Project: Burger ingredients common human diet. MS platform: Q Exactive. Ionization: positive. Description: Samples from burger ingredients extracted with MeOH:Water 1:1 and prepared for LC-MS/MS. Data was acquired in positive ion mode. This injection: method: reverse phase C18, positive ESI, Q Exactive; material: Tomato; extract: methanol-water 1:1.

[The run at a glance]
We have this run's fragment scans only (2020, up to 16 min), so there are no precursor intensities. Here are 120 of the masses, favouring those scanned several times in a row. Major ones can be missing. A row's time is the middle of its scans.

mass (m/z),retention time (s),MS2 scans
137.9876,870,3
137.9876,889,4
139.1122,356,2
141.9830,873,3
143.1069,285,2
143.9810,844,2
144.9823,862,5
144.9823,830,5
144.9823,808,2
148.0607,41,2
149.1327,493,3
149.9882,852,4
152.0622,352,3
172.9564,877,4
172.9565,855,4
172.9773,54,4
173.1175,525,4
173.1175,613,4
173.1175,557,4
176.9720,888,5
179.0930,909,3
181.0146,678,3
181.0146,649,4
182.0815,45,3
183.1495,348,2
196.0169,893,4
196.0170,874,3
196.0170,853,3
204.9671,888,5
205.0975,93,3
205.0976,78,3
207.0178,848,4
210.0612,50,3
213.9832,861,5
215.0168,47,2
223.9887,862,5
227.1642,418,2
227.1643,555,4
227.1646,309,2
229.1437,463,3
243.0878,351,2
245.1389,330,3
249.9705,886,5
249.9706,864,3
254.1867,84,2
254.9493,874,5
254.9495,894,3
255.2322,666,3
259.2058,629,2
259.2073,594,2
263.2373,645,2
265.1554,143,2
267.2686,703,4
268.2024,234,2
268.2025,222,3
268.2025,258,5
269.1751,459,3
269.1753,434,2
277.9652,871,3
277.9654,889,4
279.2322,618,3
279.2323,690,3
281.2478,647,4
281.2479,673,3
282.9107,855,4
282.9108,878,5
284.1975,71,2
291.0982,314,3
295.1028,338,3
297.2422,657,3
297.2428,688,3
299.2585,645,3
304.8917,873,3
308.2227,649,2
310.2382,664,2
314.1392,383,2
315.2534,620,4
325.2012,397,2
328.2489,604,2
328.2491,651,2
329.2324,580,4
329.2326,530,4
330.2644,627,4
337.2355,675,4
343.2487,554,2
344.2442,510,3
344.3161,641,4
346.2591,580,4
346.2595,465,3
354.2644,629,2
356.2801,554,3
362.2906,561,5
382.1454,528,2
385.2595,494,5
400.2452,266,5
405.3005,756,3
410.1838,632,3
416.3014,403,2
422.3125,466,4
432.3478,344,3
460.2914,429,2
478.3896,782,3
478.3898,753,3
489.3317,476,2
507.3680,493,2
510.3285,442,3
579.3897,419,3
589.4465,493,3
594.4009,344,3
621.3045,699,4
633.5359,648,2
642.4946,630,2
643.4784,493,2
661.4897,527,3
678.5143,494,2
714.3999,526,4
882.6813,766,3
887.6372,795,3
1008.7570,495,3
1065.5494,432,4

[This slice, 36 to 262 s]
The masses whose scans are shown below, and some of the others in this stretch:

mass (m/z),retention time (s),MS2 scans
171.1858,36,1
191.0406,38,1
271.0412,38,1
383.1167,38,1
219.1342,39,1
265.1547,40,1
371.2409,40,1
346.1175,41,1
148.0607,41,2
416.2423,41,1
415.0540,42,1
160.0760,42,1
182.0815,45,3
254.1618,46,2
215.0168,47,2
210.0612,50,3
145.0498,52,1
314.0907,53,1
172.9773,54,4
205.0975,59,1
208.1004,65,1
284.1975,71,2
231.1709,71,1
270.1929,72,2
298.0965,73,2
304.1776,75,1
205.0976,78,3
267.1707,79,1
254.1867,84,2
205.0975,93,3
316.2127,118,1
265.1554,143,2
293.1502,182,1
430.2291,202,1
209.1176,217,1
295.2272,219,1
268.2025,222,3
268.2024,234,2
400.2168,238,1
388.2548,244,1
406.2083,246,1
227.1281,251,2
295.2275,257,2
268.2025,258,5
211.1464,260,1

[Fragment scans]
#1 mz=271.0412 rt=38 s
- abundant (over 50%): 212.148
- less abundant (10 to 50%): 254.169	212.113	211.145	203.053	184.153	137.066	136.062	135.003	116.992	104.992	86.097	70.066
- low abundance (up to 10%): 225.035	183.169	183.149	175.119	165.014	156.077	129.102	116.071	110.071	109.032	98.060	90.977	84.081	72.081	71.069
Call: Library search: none. No confident formula. Fragments with one fitting formula: 70.066 C4H8N+. Commonly read as 70.066 (proline immonium), though other structures fit.

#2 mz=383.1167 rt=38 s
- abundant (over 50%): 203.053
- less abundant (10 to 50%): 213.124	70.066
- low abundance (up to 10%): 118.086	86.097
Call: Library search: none. No confident formula. Neutral losses: C6H12O6 to 203.053. Fragments with one fitting formula: 118.086 C5H12NO2+, 70.066 C4H8N+. Commonly read as 70.066 (proline immonium), though other structures fit.

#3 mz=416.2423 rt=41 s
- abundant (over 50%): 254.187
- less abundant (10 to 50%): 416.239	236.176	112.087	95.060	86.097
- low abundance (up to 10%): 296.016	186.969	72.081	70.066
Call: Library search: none. No confident formula. Fragments with one fitting formula: 112.087 C5H10N3+, 95.060 C5H7N2+, 86.097 C5H12N+, 72.081 C4H10N+, 70.066 C4H8N+.

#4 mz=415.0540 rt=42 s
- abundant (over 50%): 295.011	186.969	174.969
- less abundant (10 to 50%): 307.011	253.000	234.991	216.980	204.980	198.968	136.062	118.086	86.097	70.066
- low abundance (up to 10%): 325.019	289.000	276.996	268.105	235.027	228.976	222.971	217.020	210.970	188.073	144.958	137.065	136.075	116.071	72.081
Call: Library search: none. No confident formula. Neutral losses: C6H10O5 to 253.000, C6H12O6 to 234.991. Fragments with one fitting formula: 136.062 C5H6N5+, 118.086 C5H12NO2+, 116.071 C5H10NO2+, 86.097 C5H12N+, 72.081 C4H10N+, 70.066 C4H8N+.

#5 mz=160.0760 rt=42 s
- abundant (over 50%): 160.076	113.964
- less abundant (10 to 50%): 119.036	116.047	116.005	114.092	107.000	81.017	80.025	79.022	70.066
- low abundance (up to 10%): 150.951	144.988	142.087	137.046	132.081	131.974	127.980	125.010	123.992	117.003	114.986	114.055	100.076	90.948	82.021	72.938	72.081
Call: Best ion formula, uncertain: C10H10NO+. Possibly formed in the source.

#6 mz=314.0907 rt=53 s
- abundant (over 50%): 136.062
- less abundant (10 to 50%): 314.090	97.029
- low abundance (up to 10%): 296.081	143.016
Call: [M+H]+ of C11H15N5O4S, probably 5'-Deoxy-5'-(methylsulfinyl)adenosine, C[S+]([O-])CC1OC(n2cnc3c(N)ncnc32)C(O)C1O. (p = 0.72). Class: 5'-deoxyribonucleosides.
Assigned peaks: 314.090 = C11H16N5O4S+ (precursor) | 296.081 = C11H14N5O3S+ (H2O lost) | 143.016 = C6H7O2S+ (C5H9N5O2 lost) | 136.062 = C5H6N5+ protonated adenine | 97.029 = C5H5O2+
Possible structures for C11H15N5O4S [M+H]+ (probability): 5'-Deoxy-5'-(methylsulfinyl)adenosine, C[S+]([O-])CC1OC(n2cnc3c(N)ncnc32)C(O)C1O, p=72% | something else, p=28%

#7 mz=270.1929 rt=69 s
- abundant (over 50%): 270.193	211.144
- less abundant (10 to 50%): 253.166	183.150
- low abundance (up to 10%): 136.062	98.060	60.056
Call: Likely formula C12H23N5O2 ([M+H]+, ion C12H24N5O2+). (p = 0.96).
Assigned peaks: 270.193 = C12H24N5O2+ (precursor) | 253.166 = C12H21N4O2+ (NH3 lost) | 211.144 = C11H19N2O2+ (CH5N3 lost) | 183.150 = C10H19N2O+ (C2H5N3O lost) | 136.062 = C5H6N5+ | 98.060 = C5H8NO+ (C7H16N4O lost)
Possible structures for C12H23N5O2 [M+H]+ (probability): cyclo(L-Leu-Arg), CC(C)CC1NC(=O)C(CCCNC(=N)N)NC1=O, p=44% | CCC(C)C1NC(=O)C(CCCNC(=N)N)NC1=O (in silico), p=7% | something else, p=49%

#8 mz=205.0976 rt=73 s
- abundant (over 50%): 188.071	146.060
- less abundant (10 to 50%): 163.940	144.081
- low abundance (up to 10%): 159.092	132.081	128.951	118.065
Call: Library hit: Tryptophan; C11H12N2O2; [M+H]+; c1ccc2[nH]cc(CC(N)C(=O)O)c2c1. Could also be O=C(O)CNCc1c[nH]c2ccccc12.
Assigned peaks: 188.071 = C11H10NO2+ (NH3 lost) | 159.092 = C10H11N2+ (CH2O2 lost) | 146.060 = C9H8NO+ (C2H5NO lost) | 144.081 = C10H10N+ (CH3NO2 lost) | 132.081 = C9H10N+ (C2H3NO2 lost) | 118.065 = C8H8N+ (C3H5NO2 lost)

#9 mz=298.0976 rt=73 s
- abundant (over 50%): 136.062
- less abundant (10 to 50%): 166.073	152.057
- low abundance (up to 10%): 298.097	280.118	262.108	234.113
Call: Best ion formula, uncertain: C11H16N5O3S+. (p = 0.75).
Assigned peaks: 298.097 = C11H16N5O3S+ (precursor) | 166.073 = C6H8N5O+ (C5H8O2S lost) | 152.057 = C5H6N5O+ (C6H10O2S lost) | 136.062 = C5H6N5+ (C6H10O3S lost)
Possible structures for C11H15N5O3S [M+H]+ (probability): 5'-methylthioadenosine, CSCC1OC(n2cnc3c(N)ncnc32)C(O)C1O, p=11% | CSC1C(O)C(CO)OC1n1cnc2c(N)ncnc21, p=5% | CC1(n2cnc3c(N)ncnc32)OC(CO)C(O)C1S, p=3% | something else, p=81%

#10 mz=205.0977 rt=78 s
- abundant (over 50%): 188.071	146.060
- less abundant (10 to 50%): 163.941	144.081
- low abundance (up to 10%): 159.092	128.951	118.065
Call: Level 2: Tryptophan | C11H12N2O2 | [M+H]+ | NC(Cc1c[nH]c2ccccc12)C(=O)O Ambiguous: O=C(O)CNCc1c[nH]c2ccccc12 fits too.
Assigned peaks: 188.071 = C11H10NO2+ (NH3 lost) | 159.092 = C10H11N2+ (CH2O2 lost) | 146.060 = C9H8NO+ (C2H5NO lost) | 144.081 = C10H10N+ (CH3NO2 lost) | 118.065 = C8H8N+ (C3H5NO2 lost)

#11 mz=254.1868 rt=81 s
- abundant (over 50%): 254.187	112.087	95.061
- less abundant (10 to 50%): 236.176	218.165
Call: Likely formula C13H23N3O2 ([M+H]+, ion C13H24N3O2+). (p = 0.97). Class: Fatty Acyls.
Assigned peaks: 254.187 = C13H24N3O2+ (precursor) | 236.176 = C13H22N3O+ (H2O lost) | 218.165 = C13H20N3+ (2 H2O lost) | 112.087 = C5H10N3+ (C8H14O2 lost) | 95.061 = C5H7N2+ (C8H17NO2 lost)
Possible structures for C13H23N3O2 [M+H]+ (probability): CCCCCC(O)CC(=O)NCCc1cnc[nH]1 (in silico), p=14% | something else, p=86%

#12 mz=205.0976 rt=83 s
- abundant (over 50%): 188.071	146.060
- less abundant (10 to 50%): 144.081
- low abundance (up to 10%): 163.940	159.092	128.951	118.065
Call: [M+H]+, C11H12N2O2, NC(Cc1c[nH]c2ccccc12)C(=O)O, Tryptophan [level 2] Could also be O=C(O)CNCc1c[nH]c2ccccc12. Class: Organoheterocyclic compounds / Indoles and derivatives.
Assigned peaks: 188.071 = C11H10NO2+ (NH3 lost) | 159.092 = C10H11N2+ (CH2O2 lost) | 146.060 = C9H8NO+ (C2H5NO lost) | 144.081 = C10H10N+ (CH3NO2 lost) | 118.065 = C8H8N+ (C3H5NO2 lost)

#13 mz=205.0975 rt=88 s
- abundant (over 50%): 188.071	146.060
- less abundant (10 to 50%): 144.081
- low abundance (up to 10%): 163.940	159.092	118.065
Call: Neutral formula C11H12N2O2 ([M+H]+); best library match Tryptophan, SMILES c1cccc2c(CC(N)C(=O)O)c[nH]c12. Alternative with the same formula: O=C(O)CNCc1c[nH]c2ccccc12. Compound class: Indoles and derivatives.
Assigned peaks: 188.071 = C11H10NO2+ (NH3 lost) | 159.092 = C10H11N2+ (CH2O2 lost) | 146.060 = C9H8NO+ (C2H5NO lost) | 144.081 = C10H10N+ (CH3NO2 lost) | 118.065 = C8H8N+ (C3H5NO2 lost)

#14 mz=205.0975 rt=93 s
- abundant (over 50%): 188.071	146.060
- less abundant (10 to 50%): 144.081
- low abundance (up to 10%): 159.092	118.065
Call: Tryptophan, C11H12N2O2, [M+H]+, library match (level 2). SMILES NC(Cc1c[nH]c2ccccc12)C(=O)O The isomer O=C(O)CNCc1c[nH]c2ccccc12 fits about as well. Compound class: Indoles and derivatives.
Assigned peaks: 188.071 = C11H10NO2+ (NH3 lost) | 159.092 = C10H11N2+ (CH2O2 lost) | 146.060 = C9H8NO+ (C2H5NO lost) | 144.081 = C10H10N+ (CH3NO2 lost) | 118.065 = C8H8N+ (C3H5NO2 lost)

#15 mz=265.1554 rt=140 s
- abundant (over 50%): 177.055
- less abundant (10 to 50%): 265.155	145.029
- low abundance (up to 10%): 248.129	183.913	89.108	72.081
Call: Putatively Feruloylputrescine (C14H20N2O3, [M+H]+): C(CCN)CNC(=O)C=Cc1ccc(O)c(OC)c1. Compound class: Phenylpropanoids and polyketides / Cinnamic acids and derivatives.
Assigned peaks: 265.155 = C14H21N2O3+ (precursor) | 248.129 = C14H18NO3+ (NH3 lost) | 177.055 = C10H9O3+ feruloyl acylium | 145.029 = C9H5O2+ | 89.108 = C4H13N2+ (*NCCCCN) | 72.081 = C4H10N+ (*CCCCN)

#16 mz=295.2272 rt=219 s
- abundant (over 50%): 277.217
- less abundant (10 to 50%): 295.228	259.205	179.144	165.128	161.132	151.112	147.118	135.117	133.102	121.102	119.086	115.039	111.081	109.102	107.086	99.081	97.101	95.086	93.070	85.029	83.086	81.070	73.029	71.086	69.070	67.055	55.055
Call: The ion is C18H31O3+. (p = 1.00).
Assigned peaks: 295.228 = C18H31O3+ (precursor) | 277.217 = C18H29O2+ (H2O lost) | 259.205 = C18H27O+ (2 H2O lost) | 179.144 = C12H19O+ (C6H12O2 lost) | 165.128 = C11H17O+ (C7H14O2 lost) | 161.132 = C12H17+ (C6H14O3 lost) | 151.112 = C10H15O+ (C8H16O2 lost) | 147.118 = C11H15+ (C7H16O3 lost) | 135.117 = C10H15+ (C8H16O3 lost) | 133.102 = C10H13+ (C8H18O3 lost) | 119.086 = C9H11+ (C9H20O3 lost) | 115.039 = C5H7O3+ (C13H24 lost) | 111.081 = C7H11O+ (C11H20O2 lost) | 109.102 = C8H13+ (C10H18O3 lost) | 107.086 = C8H11+ (C10H20O3 lost) | 99.081 = C6H11O+ (C12H20O2 lost) | 97.101 = C7H13+ (C11H18O3 lost) | 95.086 = C7H11+ | 93.070 = C7H9+ | 85.029 = C4H5O2+ | 83.086 = C6H11+ | 81.070 = C6H9+ | 73.029 = C3H5O2+ | 71.086 = C5H11+ | 69.070 = C5H9+ | 67.055 = C5H7+ | 55.055 = C4H7+

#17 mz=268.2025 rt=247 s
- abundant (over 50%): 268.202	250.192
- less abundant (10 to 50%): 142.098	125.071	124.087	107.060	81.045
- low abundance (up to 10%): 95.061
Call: The ion is C14H26N3O2+. (p = 1.00). Class: Fatty Acyls.
Assigned peaks: 268.202 = C14H26N3O2+ (precursor) | 250.192 = C14H24N3O+ (H2O lost) | 142.098 = C6H12N3O+ (C8H14O lost) | 125.071 = C6H9N2O+ (C8H17NO lost) | 124.087 = C6H10N3+ (C8H16O2 lost) | 107.060 = C6H7N2+ (C8H19NO2 lost) | 95.061 = C5H7N2+ (C9H19NO2 lost) | 81.045 = C4H5N2+ (C10H21NO2 lost)

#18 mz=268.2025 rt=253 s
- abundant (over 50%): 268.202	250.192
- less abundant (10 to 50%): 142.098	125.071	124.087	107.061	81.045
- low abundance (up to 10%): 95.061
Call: The ion is C14H26N3O2+. (p = 1.00). Class: Fatty Acyls.
Assigned peaks: 268.202 = C14H26N3O2+ (precursor) | 250.192 = C14H24N3O+ (H2O lost) | 142.098 = C6H12N3O+ (C8H14O lost) | 125.071 = C6H9N2O+ (C8H17NO lost) | 124.087 = C6H10N3+ (C8H16O2 lost) | 107.061 = C6H7N2+ (C8H19NO2 lost) | 95.061 = C5H7N2+ (C9H19NO2 lost) | 81.045 = C4H5N2+ (C10H21NO2 lost)

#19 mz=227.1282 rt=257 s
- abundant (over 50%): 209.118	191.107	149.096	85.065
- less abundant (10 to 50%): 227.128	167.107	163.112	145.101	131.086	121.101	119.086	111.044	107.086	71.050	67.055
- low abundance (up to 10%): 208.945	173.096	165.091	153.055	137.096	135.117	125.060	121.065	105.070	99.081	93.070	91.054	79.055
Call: Level 3: C12H18O4 | [M+H]+ | 12-hydroxyjasmonic acid or isomer | O=C(O)CC1CCC(=O)C1CC=CCCO. Class: Lipids and lipid-like molecules / Fatty Acyls.
Assigned peaks: 227.128 = C12H19O4+ (precursor) | 209.118 = C12H17O3+ (H2O lost) | 191.107 = C12H15O2+ (2 H2O lost) | 173.096 = C12H13O+ (3 H2O lost) | 167.107 = C10H15O2+ (C2H4O2 lost) | 165.091 = C10H13O2+ (C2H6O2 lost) | 163.112 = C11H15O+ (CH2O2 + H2O lost) | 149.096 = C10H13O+ (C2H6O3 lost) | 145.101 = C11H13+ | 137.096 = C9H13O+ (C3H6O3 lost) | 131.086 = C10H11+ | 125.060 = C7H9O2+ (C5H10O2 lost) | 119.086 = C9H11+ (C3H8O4 lost) | 111.044 = C6H7O2+ (C6H12O2 lost) | 105.070 = C8H9+ (C4H10O4 lost) | 93.070 = C7H9+ (C5H10O4 lost) | 85.065 = C5H9O+ (C7H10O3 lost) | 79.055 = C6H7+ (C6H12O4 lost) | 71.050 = C4H7O+ (C8H12O3 lost) | 67.055 = C5H7+ (C7H12O4 lost)

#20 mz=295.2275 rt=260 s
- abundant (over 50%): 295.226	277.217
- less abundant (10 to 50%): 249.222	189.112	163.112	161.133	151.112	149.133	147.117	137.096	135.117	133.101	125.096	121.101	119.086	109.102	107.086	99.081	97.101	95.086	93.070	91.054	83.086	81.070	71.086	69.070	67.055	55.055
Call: The ion is C18H31O3+. (p = 1.00).
Assigned peaks: 295.226 = C18H31O3+ (precursor) | 277.217 = C18H29O2+ (H2O lost) | 249.222 = C17H29O+ (CH2O2 lost) | 163.112 = C11H15O+ (C7H16O2 lost) | 161.133 = C12H17+ (C6H14O3 lost) | 151.112 = C10H15O+ (C8H16O2 lost) | 149.133 = C11H17+ (C7H14O3 lost) | 147.117 = C11H15+ (C7H16O3 lost) | 137.096 = C9H13O+ (C9H18O2 lost) | 135.117 = C10H15+ (C8H16O3 lost) | 133.101 = C10H13+ (C8H18O3 lost) | 125.096 = C8H13O+ (C10H18O2 lost) | 119.086 = C9H11+ (C9H20O3 lost) | 109.102 = C8H13+ (C10H18O3 lost) | 107.086 = C8H11+ (C10H20O3 lost) | 99.081 = C6H11O+ (C12H20O2 lost) | 97.101 = C7H13+ (C11H18O3 lost) | 95.086 = C7H11+ | 93.070 = C7H9+ | 91.054 = C7H7+ | 83.086 = C6H11+ | 81.070 = C6H9+ | 71.086 = C5H11+ | 69.070 = C5H9+ | 67.055 = C5H7+ | 55.055 = C4H7+

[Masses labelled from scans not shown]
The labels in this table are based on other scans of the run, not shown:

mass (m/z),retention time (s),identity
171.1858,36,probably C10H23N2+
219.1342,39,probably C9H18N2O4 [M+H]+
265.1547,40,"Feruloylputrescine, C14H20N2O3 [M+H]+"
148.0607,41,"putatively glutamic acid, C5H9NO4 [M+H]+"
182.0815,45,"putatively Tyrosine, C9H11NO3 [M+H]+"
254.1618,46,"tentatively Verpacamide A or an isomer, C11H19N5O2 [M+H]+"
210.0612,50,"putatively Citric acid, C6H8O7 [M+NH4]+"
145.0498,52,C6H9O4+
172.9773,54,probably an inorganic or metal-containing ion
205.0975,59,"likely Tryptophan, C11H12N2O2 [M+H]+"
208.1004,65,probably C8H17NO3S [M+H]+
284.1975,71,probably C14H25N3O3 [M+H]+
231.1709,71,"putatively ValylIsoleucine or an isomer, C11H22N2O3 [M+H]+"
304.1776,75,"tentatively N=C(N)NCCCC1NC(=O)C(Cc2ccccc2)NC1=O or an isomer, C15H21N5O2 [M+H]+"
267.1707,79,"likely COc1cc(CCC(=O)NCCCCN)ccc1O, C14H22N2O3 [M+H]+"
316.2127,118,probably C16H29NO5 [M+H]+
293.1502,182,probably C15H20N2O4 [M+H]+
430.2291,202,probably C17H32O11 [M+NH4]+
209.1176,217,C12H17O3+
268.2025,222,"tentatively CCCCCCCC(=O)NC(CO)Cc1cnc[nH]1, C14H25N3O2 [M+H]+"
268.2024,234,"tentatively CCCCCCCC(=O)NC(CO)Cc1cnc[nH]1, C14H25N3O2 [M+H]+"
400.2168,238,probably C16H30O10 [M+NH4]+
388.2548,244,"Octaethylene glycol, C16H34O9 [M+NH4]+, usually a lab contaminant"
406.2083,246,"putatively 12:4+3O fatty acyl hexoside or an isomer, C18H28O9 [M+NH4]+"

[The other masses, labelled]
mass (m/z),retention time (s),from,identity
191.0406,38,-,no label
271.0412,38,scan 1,no label
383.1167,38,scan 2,no label
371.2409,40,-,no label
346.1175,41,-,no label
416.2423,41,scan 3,no label
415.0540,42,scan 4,no label
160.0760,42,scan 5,tentatively C10H10NO+
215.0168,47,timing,probably [M+Na]+ of the molecule that gives 210.0612 (putatively Citric acid)
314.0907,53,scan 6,"likely 5'-Deoxy-5'-(methylsulfinyl)adenosine, C11H15N5O4S [M+H]+"
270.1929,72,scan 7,probably C12H23N5O2 [M+H]+
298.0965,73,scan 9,tentatively C11H16N5O3S+
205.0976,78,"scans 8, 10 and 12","putatively Tryptophan or an isomer, C11H12N2O2 [M+H]+"
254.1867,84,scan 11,probably C13H23N3O2 [M+H]+
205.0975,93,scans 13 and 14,"putatively Tryptophan or an isomer, C11H12N2O2 [M+H]+"
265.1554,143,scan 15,"putatively Feruloylputrescine, C14H20N2O3 [M+H]+"
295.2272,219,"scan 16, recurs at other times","C18H31O3+ (perhaps background, or a peak's tail)"
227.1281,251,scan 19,"tentatively 12-hydroxyjasmonic acid or an isomer, C12H18O4 [M+H]+"
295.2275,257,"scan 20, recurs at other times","C18H31O3+ (perhaps background, or a peak's tail)"
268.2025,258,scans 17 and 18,C14H26N3O2+
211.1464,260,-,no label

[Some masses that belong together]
- At 50 s, 2 masses probably come from one molecule, putatively Citric acid (C6H8O7): 210.0612 [M+NH4]+ and 215.0168 [M+Na]+.